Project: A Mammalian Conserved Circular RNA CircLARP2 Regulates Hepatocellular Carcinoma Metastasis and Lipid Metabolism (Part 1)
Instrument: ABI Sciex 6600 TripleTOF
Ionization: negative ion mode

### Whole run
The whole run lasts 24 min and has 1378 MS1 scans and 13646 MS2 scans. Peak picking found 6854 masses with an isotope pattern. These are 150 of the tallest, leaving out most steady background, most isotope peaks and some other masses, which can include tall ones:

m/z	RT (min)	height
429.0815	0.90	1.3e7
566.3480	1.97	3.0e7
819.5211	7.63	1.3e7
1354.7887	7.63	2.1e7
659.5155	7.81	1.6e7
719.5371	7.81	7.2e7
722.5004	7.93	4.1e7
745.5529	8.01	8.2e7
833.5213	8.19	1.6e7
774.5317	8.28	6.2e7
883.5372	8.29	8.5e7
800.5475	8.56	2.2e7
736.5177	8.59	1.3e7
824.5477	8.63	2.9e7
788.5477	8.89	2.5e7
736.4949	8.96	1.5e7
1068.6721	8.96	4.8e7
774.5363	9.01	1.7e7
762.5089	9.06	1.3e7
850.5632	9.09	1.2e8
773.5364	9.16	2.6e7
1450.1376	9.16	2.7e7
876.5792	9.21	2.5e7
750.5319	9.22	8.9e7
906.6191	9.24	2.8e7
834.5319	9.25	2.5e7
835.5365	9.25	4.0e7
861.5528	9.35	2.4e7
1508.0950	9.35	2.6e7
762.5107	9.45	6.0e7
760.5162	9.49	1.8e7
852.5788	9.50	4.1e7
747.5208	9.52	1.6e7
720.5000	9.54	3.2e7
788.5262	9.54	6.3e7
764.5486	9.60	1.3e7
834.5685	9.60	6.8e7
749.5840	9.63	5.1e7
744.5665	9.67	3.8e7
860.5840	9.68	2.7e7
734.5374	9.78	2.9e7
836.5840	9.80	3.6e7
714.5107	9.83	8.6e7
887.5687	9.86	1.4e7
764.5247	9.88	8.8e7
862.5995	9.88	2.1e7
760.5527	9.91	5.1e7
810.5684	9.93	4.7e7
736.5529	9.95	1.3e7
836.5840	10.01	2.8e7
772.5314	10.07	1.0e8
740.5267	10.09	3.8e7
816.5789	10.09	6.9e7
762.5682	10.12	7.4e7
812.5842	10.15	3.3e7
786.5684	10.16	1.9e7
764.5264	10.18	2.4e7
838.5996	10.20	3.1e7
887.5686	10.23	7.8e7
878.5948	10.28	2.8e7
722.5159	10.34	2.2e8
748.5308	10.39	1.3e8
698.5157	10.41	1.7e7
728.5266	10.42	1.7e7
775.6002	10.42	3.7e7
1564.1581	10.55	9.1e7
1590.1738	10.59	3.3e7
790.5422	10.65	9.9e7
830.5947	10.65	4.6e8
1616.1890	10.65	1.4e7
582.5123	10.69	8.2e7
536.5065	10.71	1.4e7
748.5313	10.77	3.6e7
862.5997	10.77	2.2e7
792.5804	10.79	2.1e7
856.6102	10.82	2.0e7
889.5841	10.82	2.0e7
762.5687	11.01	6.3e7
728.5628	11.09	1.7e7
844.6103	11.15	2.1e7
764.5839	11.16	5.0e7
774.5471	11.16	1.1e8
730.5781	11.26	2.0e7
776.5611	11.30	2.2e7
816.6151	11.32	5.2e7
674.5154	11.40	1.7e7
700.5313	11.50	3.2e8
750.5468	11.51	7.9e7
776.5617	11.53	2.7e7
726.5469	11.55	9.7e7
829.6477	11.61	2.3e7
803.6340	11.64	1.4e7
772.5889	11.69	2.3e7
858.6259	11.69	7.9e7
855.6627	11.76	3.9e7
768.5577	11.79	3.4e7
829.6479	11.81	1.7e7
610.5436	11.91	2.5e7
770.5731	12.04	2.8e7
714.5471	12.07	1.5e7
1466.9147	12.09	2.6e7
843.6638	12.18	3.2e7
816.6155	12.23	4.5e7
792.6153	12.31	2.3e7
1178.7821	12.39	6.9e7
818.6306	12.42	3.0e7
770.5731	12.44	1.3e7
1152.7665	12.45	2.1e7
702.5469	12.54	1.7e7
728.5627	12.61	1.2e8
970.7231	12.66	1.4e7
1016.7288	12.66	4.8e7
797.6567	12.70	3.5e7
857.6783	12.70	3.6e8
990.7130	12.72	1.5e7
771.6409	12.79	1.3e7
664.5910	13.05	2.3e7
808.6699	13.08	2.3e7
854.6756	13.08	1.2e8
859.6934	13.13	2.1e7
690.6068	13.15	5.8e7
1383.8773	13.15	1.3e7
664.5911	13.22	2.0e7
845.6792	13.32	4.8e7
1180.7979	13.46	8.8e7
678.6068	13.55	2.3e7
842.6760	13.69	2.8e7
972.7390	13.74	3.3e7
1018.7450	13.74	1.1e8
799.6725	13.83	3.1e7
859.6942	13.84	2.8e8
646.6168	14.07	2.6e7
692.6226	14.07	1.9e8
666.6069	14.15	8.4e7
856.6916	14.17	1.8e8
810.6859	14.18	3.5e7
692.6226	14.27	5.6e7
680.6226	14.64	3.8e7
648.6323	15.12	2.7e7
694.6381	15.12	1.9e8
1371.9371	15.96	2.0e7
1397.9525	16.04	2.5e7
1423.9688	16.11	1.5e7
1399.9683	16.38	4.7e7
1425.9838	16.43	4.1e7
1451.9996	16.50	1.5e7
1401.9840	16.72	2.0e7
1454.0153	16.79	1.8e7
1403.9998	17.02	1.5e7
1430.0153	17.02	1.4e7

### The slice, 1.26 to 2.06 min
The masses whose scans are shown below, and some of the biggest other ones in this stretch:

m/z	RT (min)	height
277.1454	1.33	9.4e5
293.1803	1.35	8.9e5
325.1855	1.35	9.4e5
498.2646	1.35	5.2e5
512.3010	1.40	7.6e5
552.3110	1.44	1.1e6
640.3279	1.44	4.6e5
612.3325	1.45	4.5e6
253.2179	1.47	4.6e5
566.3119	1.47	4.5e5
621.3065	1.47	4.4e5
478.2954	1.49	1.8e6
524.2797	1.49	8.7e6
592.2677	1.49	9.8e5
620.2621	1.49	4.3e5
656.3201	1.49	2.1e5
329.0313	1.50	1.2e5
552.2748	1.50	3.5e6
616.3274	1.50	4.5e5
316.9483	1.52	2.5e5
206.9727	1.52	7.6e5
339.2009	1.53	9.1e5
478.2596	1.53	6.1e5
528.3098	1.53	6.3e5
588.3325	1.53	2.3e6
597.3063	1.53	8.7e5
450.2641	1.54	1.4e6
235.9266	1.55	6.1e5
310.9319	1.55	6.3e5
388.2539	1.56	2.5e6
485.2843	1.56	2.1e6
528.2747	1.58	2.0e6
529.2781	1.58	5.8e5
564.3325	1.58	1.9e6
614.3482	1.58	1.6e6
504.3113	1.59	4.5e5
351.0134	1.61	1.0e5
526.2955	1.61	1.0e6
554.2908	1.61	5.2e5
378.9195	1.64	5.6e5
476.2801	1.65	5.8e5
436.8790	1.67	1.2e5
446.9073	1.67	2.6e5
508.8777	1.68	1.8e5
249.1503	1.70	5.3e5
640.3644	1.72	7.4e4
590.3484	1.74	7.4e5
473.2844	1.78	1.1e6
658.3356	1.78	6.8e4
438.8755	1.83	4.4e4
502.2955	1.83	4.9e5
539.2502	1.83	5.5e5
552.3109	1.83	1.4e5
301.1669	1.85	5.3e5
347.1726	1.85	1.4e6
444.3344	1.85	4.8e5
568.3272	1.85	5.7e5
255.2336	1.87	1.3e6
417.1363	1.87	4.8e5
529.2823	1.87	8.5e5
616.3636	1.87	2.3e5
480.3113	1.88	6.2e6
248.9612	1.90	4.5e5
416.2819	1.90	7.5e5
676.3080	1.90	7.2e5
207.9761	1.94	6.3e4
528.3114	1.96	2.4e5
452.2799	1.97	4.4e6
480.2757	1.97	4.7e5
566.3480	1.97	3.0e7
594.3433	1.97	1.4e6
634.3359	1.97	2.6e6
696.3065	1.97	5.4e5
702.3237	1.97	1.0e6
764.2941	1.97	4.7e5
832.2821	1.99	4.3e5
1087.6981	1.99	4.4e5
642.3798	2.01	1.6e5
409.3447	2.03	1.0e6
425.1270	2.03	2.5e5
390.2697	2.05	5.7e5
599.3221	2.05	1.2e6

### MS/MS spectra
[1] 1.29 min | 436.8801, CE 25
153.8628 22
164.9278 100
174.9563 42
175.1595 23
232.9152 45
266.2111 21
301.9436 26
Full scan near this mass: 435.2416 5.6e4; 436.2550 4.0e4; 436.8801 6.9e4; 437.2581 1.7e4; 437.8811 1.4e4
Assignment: Reads as inorganic or metal-containing ion.

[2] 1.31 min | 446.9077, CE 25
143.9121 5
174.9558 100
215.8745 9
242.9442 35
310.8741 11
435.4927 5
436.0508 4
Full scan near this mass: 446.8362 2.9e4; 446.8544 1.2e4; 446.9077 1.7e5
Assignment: Reads as inorganic or metal-containing ion.

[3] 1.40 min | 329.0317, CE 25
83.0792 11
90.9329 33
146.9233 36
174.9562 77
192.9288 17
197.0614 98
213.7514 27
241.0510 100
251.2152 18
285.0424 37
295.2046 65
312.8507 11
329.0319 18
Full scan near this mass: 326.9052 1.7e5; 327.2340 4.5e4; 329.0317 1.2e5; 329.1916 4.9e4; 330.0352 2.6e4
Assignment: Ion C16H9O8-, likely [M-H]- of C16H10O8; structure open. Much of the strong signal is not assigned to this ion.

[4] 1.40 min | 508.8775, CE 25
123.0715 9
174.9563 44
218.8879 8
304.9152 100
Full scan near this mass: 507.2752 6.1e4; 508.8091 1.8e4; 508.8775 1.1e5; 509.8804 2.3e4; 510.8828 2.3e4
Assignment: Reads as inorganic or metal-containing ion.

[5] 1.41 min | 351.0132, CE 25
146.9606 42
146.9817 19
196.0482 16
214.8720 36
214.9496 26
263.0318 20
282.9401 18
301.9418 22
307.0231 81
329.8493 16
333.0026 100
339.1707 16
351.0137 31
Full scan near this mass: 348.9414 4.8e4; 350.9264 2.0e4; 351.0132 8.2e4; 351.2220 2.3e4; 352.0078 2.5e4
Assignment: Ion formula C16H8NaO8-; adduct and structure open. Another ion of the same compound would help confirm this.

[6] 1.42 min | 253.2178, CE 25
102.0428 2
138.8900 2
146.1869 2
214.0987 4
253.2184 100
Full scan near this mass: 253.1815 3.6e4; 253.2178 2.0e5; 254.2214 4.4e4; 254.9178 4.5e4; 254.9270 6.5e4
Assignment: Tentative composition C16H29O2-. A better scan would help confirm this.

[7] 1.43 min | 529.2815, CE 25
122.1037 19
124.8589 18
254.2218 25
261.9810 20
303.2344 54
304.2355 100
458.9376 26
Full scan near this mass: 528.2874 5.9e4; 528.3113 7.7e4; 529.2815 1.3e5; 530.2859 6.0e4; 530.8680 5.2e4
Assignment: Tentative composition C30H41O8-. A better scan would help confirm this. Much of the strong signal is not assigned to this ion.

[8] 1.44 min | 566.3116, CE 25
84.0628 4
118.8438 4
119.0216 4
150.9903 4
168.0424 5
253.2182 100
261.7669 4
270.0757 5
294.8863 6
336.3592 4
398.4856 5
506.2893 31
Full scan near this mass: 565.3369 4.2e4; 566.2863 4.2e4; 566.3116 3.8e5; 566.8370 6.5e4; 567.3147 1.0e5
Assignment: Tentative composition C26H49NO10P-. A better scan would help confirm this.
Peak formulas, by exact mass:
- 253.2182 C16H29O2-
- 270.0757 C8H17NO7P-
- 506.2893 C24H45NO8P- loss of C2H4O2

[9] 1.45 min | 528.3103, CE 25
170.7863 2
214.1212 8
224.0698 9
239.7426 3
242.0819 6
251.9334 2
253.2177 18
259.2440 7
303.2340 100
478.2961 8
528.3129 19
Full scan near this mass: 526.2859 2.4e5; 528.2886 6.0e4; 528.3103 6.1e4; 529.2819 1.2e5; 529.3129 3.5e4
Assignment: Ion C27H47NO7P-, likely [M-H]- of C27H48NO7P; structure open. Likely class: Glycerophospholipids.
Peak formulas, by exact mass:
- 214.1212 C7H21NO4P-
- 224.0698 C7H15NO5P-
- 253.2177 C16H29O2-
- 259.2440 C19H31-
- 303.2340 C20H31O2-
- 478.2961 C23H45NO7P- loss of C4H2
- 528.3129 C27H47NO7P- precursor

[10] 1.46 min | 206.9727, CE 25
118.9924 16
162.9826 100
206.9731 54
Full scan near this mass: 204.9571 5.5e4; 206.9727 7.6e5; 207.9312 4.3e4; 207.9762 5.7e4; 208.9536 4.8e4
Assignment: Reads as inorganic or metal-containing ion. A better scan would help confirm this.

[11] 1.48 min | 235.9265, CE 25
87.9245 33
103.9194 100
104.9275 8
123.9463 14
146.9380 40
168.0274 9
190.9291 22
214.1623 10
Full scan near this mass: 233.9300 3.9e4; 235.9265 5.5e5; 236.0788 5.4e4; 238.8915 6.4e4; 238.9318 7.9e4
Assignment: Reads as inorganic or metal-containing ion.

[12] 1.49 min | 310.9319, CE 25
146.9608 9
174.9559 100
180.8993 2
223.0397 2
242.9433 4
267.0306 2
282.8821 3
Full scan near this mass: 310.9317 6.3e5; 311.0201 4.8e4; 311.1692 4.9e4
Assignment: Reads as inorganic or metal-containing ion.

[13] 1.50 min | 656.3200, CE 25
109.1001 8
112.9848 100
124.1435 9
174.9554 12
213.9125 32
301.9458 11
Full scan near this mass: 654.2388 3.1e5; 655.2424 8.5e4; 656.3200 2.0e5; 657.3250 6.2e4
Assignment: Tentative composition C30H52NNaO11P-. Another ion of the same compound would help confirm this.

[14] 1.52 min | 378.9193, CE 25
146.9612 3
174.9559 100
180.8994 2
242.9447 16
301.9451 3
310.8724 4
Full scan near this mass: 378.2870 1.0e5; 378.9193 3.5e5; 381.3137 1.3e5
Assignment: Reads as inorganic or metal-containing ion.

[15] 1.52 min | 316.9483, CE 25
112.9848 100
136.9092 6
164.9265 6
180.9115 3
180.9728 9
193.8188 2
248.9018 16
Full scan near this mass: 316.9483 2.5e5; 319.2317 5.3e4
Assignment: Reads as inorganic or metal-containing ion.

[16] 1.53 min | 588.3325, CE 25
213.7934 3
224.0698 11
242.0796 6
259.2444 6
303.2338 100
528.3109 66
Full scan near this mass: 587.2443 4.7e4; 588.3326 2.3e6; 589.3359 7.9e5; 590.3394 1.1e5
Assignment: [M+HCOO]- of LPC 20:4, C28H50NO7P (rule-based lipid annotation).
Peak formulas, by exact mass:
- 224.0698 C7H15NO5P-
- 259.2444 C19H31-
- 303.2338 C20H31O2-
- 528.3109 C27H47NO7P- loss of C2H4O2

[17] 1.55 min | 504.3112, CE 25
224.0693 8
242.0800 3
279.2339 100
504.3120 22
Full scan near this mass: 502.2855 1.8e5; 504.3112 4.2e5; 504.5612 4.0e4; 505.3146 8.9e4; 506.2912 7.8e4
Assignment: Ion formula C25H47NO7P-; adduct and structure open.
Peak formulas, by exact mass:
- 224.0693 C7H15NO5P-
- 279.2339 C18H31O2-
- 504.3120 C25H47NO7P- precursor

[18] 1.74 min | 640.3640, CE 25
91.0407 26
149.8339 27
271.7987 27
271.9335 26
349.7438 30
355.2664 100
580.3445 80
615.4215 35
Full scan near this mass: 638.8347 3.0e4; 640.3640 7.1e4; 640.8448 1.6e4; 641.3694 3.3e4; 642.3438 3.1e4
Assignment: [M+HCOO]- of LPC 24:6, C32H54NO7P (rule-based lipid annotation).
Peak formulas, by exact mass:
- 91.0407 C3H7O3-
- 355.2664 C24H35O2-

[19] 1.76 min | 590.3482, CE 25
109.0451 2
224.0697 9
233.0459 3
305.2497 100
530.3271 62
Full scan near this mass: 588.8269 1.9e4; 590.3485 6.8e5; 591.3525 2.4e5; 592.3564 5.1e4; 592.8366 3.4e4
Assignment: LPC 20:3, C28H52NO7P, [M+HCOO]-; lysophosphatidylcholine by its class-specific fragments.
Peak formulas, by exact mass:
- 224.0697 C7H15NO5P-
- 305.2497 C20H33O2-
- 530.3271 C27H49NO7P- loss of C2H4O2

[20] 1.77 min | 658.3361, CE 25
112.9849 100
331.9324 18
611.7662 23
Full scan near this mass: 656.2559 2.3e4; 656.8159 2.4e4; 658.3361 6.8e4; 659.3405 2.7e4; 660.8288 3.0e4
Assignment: Appears at about the same time as scan 19, and together they fit one molecule, C28H52NO7P, as [M+HCOO]- there and [M+HCOO+HCOONa]- here. The ion is then C30H54NNaO11P-.

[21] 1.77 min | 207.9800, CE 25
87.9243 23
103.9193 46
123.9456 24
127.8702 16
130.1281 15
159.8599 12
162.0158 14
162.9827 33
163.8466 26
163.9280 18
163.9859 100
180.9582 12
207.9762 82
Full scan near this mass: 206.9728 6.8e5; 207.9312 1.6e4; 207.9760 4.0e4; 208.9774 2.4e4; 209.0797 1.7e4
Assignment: Reads as inorganic or metal-containing ion.

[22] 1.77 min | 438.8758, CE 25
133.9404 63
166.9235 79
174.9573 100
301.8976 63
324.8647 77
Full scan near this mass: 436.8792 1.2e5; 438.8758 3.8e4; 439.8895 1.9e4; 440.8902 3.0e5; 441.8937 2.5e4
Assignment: Reads as inorganic or metal-containing ion.

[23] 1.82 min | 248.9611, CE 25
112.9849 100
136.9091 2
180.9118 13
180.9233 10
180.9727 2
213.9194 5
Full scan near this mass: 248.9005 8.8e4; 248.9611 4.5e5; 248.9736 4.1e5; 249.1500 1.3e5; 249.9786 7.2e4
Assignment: Tentative composition C10H2O6P-. May be an in-source fragment. The spectrum may be mixed.

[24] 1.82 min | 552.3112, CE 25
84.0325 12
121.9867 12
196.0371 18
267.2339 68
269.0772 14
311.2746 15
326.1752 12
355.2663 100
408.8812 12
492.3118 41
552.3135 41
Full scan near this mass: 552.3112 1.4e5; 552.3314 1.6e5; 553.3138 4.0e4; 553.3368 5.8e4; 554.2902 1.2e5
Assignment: Tentatively the lipid LPE 24:6 (C29H48NO7P, [M-H]-). The spectrum may be mixed.
Peak formulas, by exact mass:
- 267.2339 C17H31O2-
- 311.2746 C23H35-
- 326.1752 C13H29NO6P-
- 355.2663 C24H35O2-
- 552.3135 C29H47NO7P- precursor

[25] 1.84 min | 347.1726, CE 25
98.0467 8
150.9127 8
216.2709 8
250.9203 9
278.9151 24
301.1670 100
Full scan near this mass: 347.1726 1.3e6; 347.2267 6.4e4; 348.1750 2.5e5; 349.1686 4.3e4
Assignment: Tentative composition C16H27O8-. A better scan would help confirm this.
Peak formulas, by exact mass:
- 301.1670 C15H25O6- loss of CH2O2

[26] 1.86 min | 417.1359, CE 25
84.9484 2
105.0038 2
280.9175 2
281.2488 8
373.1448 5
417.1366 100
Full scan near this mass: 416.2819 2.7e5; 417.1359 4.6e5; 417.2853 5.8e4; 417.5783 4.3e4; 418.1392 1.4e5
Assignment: Tentative composition C25H21O6-.

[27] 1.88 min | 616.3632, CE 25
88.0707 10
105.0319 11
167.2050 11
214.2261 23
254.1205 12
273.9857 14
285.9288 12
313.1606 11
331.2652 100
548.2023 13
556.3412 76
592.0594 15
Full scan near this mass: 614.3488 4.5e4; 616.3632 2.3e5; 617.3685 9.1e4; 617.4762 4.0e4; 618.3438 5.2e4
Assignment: [M+HCOO]- of LPC 22:4, C30H54NO7P (rule-based lipid annotation).
Peak formulas, by exact mass:
- 313.1606 C23H21O-
- 331.2652 C22H35O2-
- 556.3412 C29H51NO7P- loss of C2H4O2

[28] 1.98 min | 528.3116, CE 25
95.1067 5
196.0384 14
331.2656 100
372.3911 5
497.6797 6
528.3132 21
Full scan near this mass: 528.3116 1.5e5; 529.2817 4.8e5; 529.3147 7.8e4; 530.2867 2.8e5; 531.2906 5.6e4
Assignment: lysophosphatidylethanolamine; LPE 22:4; C27H48NO7P; [M-H]-. The chain is known only by its carbons and double bonds.
Peak formulas, by exact mass:
- 196.0384 C5H11NO5P-
- 331.2656 C22H35O2-
- 528.3132 C27H47NO7P- precursor

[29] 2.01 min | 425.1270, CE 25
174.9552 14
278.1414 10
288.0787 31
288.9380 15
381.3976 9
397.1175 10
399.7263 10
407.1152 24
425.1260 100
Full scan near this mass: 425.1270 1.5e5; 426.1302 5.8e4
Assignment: Likely C.I. Pigment Red 22, Cc1ccc([N+](=O)[O-])cc1N=Nc1c(O)c(C(=O)Nc2ccccc2)cc2ccccc12 (C24H18N4O4, [M-H]-).

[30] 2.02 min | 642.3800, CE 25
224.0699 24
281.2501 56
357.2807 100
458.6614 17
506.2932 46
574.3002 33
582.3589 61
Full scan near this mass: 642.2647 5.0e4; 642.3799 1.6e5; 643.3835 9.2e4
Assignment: Level 3: LPC 24:5 | C32H56NO7P | [M+HCOO]-.
Peak formulas, by exact mass:
- 224.0699 C7H15NO5P-
- 281.2501 C18H33O2-
- 357.2807 C24H37O2-
- 506.2932 C31H40NO5-
- 582.3589 C31H53NO7P- loss of C2H4O2

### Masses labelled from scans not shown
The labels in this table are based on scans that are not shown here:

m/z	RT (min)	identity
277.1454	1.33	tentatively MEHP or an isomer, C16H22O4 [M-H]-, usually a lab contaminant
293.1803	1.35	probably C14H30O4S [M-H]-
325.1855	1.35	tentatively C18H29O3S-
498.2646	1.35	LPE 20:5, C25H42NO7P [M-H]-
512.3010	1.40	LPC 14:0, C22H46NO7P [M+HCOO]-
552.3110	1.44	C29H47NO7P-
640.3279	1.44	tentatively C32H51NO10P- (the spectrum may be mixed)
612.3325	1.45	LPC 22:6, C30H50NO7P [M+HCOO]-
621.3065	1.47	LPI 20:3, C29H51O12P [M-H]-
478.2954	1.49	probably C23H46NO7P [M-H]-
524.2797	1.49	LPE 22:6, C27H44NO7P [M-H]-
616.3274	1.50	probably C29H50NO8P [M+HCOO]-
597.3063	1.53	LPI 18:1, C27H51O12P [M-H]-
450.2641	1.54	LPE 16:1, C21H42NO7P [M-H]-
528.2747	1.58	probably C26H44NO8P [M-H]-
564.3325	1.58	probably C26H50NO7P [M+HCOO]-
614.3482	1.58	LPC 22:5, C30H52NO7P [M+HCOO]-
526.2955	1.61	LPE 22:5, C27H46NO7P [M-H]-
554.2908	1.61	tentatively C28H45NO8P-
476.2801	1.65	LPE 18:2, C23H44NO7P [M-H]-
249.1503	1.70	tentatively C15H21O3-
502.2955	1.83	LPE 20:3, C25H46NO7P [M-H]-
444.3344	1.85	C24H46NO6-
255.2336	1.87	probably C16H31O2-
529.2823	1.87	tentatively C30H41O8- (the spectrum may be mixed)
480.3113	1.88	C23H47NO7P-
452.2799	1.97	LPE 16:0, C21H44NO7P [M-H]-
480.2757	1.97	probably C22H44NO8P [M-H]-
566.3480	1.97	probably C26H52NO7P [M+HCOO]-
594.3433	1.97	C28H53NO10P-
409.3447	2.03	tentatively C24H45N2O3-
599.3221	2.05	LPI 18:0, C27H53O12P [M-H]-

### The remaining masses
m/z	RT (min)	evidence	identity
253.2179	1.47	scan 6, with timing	C16H29O2-, probably an in-source fragment of the molecule that gives 566.3119 (tentatively C26H49NO10P-)
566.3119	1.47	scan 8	tentatively C26H49NO10P-
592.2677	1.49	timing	probably [M-H+HCOONa]- of the molecule that gives 524.2797 (LPE 22:6)
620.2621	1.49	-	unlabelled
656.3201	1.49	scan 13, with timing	probably [M+HCOO+HCOONa]- of the molecule that gives 588.3325 (LPC 20:4)
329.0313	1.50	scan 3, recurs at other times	probably C16H10O8 [M-H]- (the spectrum may be mixed) (perhaps background, or a peak's tail)
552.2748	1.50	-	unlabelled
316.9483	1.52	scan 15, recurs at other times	probably an inorganic or metal-containing ion (perhaps background, or a peak's tail)
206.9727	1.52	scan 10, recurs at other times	probably an inorganic or metal-containing ion (perhaps background, or a peak's tail)
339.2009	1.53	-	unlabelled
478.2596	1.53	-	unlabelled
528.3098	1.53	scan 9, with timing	C27H47NO7P-, probably an in-source fragment of the molecule that gives 588.3325 (LPC 20:4)
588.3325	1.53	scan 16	LPC 20:4, C28H50NO7P [M+HCOO]-
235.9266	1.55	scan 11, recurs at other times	probably an inorganic or metal-containing ion (perhaps background, or a peak's tail)
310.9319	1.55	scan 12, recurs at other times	probably an inorganic or metal-containing ion (perhaps background, or a peak's tail)
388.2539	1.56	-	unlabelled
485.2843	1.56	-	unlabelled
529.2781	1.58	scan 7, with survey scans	probably an isotope peak of 528.2747, and not the ion that its scan alone suggests
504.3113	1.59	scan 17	C25H47NO7P-
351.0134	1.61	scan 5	probably C16H8NaO8-
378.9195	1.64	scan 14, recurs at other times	probably an inorganic or metal-containing ion (perhaps background, or a peak's tail)
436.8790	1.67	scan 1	probably an inorganic or metal-containing ion
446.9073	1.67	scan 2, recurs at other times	probably an inorganic or metal-containing ion (perhaps background, or a peak's tail)
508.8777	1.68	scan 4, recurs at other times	probably an inorganic or metal-containing ion (perhaps background, or a peak's tail)
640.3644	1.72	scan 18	LPC 24:6, C32H54NO7P [M+HCOO]-
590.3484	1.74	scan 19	LPC 20:3, C28H52NO7P [M+HCOO]-
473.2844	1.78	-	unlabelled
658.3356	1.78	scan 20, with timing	probably [M+HCOO+HCOONa]- of the molecule that gives 590.3484 (LPC 20:3)
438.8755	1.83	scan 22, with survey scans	probably an isotope peak of 436.8790
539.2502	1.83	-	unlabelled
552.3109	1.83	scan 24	tentatively LPE 24:6, C29H48NO7P [M-H]- (the spectrum may be mixed)
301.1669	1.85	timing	probably an in-source fragment of the molecule that gives 347.1726 (tentatively C16H27O8-)
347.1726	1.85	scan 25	tentatively C16H27O8-
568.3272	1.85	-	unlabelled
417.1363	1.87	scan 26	tentatively C25H21O6-
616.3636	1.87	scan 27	LPC 22:4, C30H54NO7P [M+HCOO]-
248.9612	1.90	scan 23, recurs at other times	tentatively C10H2O6P- (the spectrum may be mixed) (perhaps background, or a peak's tail)
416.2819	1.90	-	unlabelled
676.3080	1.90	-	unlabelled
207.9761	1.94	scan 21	probably an inorganic or metal-containing ion
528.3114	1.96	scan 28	LPE 22:4, C27H48NO7P [M-H]-
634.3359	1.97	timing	probably [M+HCOO+HCOONa]- of the molecule that gives 566.3480 (C26H52NO7P)
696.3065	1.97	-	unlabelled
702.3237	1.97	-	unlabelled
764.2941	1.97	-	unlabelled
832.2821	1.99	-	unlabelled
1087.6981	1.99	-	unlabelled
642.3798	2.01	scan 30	LPC 24:5, C32H56NO7P [M+HCOO]-
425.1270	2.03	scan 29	likely C.I. Pigment Red 22, C24H18N4O4 [M-H]-
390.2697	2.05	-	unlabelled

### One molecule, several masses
- At 1.49 min, 2 masses probably come from one molecule, LPE 22:6 (C27H44NO7P): 524.2797 [M-H]- and 592.2677 [M-H+HCOONa]-.
- At 1.53 min, 3 masses probably come from one molecule, LPC 20:4 (C28H50NO7P): 588.3325 [M+HCOO]-, 656.3201 [M+HCOO+HCOONa]- and 528.3098 fragment.
- At 1.74 min, 2 masses probably come from one molecule, LPC 20:3 (C28H52NO7P): 590.3484 [M+HCOO]- and 658.3356 [M+HCOO+HCOONa]-.
- At 1.97 min, 2 masses probably come from one molecule, C26H52NO7P: 566.3480 [M+HCOO]- and 634.3359 [M+HCOO+HCOONa]-.